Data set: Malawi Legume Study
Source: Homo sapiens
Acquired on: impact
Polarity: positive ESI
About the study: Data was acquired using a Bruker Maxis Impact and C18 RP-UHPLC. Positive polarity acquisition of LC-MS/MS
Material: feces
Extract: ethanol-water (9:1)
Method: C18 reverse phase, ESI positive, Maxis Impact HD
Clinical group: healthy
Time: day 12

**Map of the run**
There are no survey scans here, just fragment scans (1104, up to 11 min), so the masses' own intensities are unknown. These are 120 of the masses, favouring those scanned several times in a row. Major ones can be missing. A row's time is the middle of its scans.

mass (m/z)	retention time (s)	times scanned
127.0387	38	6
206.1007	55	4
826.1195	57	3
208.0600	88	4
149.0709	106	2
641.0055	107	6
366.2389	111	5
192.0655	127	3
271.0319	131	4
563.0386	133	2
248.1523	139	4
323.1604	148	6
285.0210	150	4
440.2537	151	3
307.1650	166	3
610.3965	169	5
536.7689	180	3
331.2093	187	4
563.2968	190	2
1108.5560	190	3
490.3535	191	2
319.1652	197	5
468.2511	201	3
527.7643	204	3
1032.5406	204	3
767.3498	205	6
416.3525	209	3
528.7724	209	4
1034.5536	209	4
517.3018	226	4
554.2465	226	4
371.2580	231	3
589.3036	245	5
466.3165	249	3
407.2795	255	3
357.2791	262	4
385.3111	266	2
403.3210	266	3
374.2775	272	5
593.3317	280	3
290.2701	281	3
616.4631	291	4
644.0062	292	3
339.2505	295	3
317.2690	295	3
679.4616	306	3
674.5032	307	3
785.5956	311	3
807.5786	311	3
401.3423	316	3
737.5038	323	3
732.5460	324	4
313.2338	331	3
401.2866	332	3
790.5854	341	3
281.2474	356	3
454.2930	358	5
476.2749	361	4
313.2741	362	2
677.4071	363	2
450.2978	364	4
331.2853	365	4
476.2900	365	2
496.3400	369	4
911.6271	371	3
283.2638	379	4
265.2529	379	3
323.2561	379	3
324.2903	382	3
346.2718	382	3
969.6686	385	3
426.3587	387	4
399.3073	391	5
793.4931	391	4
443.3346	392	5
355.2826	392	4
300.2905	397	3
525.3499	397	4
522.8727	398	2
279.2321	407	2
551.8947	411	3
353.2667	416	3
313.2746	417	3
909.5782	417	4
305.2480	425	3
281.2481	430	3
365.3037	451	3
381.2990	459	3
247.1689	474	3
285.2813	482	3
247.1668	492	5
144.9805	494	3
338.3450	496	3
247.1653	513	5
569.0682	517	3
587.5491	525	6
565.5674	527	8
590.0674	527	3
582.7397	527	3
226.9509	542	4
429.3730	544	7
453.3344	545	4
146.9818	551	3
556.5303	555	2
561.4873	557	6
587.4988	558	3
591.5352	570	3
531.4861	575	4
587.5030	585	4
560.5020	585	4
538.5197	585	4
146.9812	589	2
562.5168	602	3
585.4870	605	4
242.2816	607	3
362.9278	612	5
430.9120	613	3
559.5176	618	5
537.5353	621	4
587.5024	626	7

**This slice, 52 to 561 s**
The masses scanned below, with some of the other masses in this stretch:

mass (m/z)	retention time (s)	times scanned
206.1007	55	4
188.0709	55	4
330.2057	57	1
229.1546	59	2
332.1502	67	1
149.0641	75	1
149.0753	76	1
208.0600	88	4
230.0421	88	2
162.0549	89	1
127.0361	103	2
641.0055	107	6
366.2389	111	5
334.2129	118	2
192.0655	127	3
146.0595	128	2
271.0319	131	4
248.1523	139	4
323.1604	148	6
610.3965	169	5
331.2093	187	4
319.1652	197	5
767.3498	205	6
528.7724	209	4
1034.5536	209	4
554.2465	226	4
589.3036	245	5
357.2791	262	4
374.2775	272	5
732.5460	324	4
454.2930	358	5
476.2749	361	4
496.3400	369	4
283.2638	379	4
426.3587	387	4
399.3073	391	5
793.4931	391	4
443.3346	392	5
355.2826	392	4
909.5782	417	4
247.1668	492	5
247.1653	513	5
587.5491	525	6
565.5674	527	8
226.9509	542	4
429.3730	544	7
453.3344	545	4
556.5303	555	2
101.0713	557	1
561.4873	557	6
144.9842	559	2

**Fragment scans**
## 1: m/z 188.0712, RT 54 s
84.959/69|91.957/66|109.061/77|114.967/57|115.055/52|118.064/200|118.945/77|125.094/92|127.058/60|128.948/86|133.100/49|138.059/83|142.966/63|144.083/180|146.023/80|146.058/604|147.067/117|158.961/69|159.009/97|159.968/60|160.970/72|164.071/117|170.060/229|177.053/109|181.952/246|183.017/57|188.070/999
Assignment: Neutral losses: H2O to 170.060. The ion is C11H10NO2+.

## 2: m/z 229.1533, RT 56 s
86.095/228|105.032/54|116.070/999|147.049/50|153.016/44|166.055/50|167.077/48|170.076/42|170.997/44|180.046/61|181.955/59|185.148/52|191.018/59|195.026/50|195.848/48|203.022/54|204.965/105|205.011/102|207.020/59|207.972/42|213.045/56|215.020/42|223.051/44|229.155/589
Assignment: Ion C11H21N2O3+, likely [M+H]+ of C11H20N2O3; structure open. This scan alone may not settle the call.
Structure candidates for C11H20N2O3 [M+H]+, most likely first:
0.07 H-Ile-Pro-OH, CCC(C)C(N)C(=O)N1CCCC1C(=O)O
0.06 Leucylproline, CC(C)CC(N)C(=O)N1CCCC1C(=O)O
0.87 not listed

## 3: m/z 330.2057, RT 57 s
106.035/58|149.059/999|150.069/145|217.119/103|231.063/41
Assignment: Ion formula probably C20H28NO3+.

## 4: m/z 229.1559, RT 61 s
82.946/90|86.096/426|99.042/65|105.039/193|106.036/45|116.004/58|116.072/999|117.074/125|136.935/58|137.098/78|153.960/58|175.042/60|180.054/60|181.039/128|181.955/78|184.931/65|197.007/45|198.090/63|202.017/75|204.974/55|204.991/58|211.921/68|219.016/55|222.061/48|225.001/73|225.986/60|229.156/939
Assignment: Ion C11H21N2O3+, likely [M+H]+ of C11H20N2O3; structure open. Likely class: Carboxylic acids and derivatives.
Structure candidates for C11H20N2O3 [M+H]+, most likely first:
0.14 H-Ile-Pro-OH, CCC(C)C(N)C(=O)N1CCCC1C(=O)O
0.07 Leucylproline, CC(C)CC(N)C(=O)N1CCCC1C(=O)O
0.79 not listed

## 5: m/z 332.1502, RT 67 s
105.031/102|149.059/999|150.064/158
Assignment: Ion formula probably C18H22NO5+. Another ion of the same compound would help confirm this.

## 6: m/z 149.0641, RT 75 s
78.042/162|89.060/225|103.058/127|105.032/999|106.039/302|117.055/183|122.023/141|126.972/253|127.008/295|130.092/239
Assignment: Neutral losses: CH2O2 to 103.058. By mass alone: 89.060 C4H9O2+.

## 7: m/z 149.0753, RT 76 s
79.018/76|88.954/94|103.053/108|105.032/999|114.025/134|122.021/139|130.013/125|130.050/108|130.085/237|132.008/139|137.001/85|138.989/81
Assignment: Not annotated.

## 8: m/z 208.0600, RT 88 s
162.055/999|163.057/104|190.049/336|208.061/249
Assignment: Neutral losses: H2O to 190.049, CH2O2 to 162.055. Ion C10H10NO4+, likely [M+H]+ of C10H9NO4; structure open. This scan alone may not settle the call.
Structure candidates for C10H9NO4 [M+H]+, most likely first:
0.14 2-(6-hydroxy-2-oxo-1,3-dihydroindol-3-yl)acetic acid, O=C(O)CC1C(=O)Nc2cc(O)ccc21
0.05 2-(5-hydroxy-2-oxo-1,3-dihydroindol-3-yl)acetic acid, O=C(O)CC1C(=O)Nc2ccc(O)cc21 (in silico)
0.81 not listed

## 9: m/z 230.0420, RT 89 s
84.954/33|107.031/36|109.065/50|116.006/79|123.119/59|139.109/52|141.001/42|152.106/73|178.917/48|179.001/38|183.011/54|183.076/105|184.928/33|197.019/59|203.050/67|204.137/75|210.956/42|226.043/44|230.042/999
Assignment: Comes out with scan 8, and the two masses fit one molecule, C10H9NO4, as [M+H]+ there and [M+Na]+ here. That would make the ion C10H9NNaO4+.

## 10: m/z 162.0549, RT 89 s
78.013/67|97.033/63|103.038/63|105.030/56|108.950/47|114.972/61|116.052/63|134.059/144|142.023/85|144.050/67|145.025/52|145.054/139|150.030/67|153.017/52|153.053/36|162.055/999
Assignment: Neutral losses: CO to 134.059. The ion is C9H8NO2+.

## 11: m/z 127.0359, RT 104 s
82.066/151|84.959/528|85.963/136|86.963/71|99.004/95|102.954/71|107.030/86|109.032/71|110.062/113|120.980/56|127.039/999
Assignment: Neutral losses: HF to 107.030, C2H4 to 99.004.

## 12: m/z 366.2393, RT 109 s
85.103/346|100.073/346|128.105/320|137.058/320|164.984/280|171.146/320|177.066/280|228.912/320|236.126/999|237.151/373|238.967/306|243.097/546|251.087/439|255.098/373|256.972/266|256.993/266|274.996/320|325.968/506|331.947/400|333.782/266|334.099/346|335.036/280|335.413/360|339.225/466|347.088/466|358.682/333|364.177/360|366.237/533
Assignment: The ion is C19H32N3O4+. This scan alone may not settle the call.

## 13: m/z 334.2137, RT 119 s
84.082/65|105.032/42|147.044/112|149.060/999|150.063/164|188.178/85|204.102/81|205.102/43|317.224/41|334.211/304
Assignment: Ion C18H28N3O3+, likely [M+H]+ of C18H27N3O3; structure open. This scan alone may not settle the call.

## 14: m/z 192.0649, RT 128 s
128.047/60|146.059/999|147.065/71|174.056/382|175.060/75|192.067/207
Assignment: Neutral losses: CH2O2 to 146.059. Fragments: 174.056 C10H8NO2+, 146.059 C9H8NO+. Likely (2-oxo-2,3-dihydro-1H-indol-3-yl)acetic acid, O=C(O)CC1C(O)=Nc2ccccc21 (C10H9NO3, [M+H]+). Likely class: Indoles and derivatives.
Structure candidates for C10H9NO3 [M+H]+, most likely first:
0.78 (2-oxo-2,3-dihydro-1H-indol-3-yl)acetic acid, O=C(O)CC1C(O)=Nc2ccccc21
0.03 4-hydroxy-1,2-dihydroquinoline-2-carboxylic acid, O=C(O)C1C=C(O)c2ccccc2N1
0.19 not listed

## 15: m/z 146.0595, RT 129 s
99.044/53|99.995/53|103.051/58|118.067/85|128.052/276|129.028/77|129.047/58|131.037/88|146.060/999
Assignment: The ion is C9H8NO+. May be an in-source fragment.

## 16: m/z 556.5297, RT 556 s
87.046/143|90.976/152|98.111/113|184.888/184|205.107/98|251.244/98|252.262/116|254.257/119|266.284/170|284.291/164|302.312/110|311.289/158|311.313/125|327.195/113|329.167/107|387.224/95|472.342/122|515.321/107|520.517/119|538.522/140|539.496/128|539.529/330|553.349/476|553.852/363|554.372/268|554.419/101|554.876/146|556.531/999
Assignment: Neutral losses: H2O to 538.522. Ion formula probably C34H70NO4+. Some main peaks are unassigned, so the spectrum may be mixed.

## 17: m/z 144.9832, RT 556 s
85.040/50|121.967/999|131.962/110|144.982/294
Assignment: Ion formula probably C5H2N2NaS+. This spectrum alone may not be enough to confirm it. Some main peaks are unassigned, so the spectrum may be mixed.

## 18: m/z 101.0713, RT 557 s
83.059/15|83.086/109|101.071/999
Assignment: Ion formula probably C4H9N2O+. This scan alone may not settle the call.

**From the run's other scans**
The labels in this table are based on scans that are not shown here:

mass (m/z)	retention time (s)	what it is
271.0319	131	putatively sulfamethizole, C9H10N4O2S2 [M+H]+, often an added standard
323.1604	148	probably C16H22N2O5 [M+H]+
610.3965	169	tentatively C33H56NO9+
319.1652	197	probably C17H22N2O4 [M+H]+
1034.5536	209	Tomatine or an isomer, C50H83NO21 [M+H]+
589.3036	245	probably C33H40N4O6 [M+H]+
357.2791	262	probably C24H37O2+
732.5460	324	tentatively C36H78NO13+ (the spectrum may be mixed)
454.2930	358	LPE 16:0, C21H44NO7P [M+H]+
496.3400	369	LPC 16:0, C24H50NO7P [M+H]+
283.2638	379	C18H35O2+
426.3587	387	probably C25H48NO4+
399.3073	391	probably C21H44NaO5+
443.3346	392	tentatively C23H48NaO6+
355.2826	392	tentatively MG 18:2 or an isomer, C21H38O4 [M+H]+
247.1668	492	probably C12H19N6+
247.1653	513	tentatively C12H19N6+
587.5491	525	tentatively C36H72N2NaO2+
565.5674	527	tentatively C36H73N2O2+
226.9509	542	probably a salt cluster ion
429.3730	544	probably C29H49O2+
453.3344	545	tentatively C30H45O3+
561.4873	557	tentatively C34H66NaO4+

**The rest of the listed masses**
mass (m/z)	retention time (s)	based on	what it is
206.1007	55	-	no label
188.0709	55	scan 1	probably C11H10NO2+
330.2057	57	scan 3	tentatively C20H28NO3+
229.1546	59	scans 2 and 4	probably C11H20N2O3 [M+H]+
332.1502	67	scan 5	tentatively C18H22NO5+
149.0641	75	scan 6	no label
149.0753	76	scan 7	no label
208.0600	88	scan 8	probably C10H9NO4 [M+H]+
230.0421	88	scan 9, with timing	probably [M+Na]+ of the molecule that gives 208.0600 (C10H9NO4)
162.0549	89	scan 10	probably C9H8NO2+
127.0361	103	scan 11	no label
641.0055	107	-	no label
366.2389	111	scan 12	probably C19H32N3O4+
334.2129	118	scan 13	probably C18H27N3O3 [M+H]+
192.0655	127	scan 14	likely (2-oxo-2,3-dihydro-1H-indol-3-yl)acetic acid, C10H9NO3 [M+H]+
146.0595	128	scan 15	probably C9H8NO+
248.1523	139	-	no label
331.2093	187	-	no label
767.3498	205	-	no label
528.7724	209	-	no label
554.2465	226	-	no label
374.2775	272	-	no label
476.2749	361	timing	probably [M+Na]+ of the molecule that gives 454.2930 (LPE 16:0)
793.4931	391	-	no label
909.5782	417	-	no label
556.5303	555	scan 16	tentatively C34H70NO4+ (the spectrum may be mixed)
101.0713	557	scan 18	tentatively C4H9N2O+
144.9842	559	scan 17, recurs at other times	tentatively C5H2N2NaS+ (the spectrum may be mixed) (perhaps background, or a peak's tail)

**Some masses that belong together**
- At 88 s, 2 masses probably come from one molecule, C10H9NO4: 208.0600 [M+H]+ and 230.0421 [M+Na]+.
- At 358 s, 2 masses probably come from one molecule, LPE 16:0 (C21H44NO7P): 454.2930 [M+H]+ and 476.2749 [M+Na]+.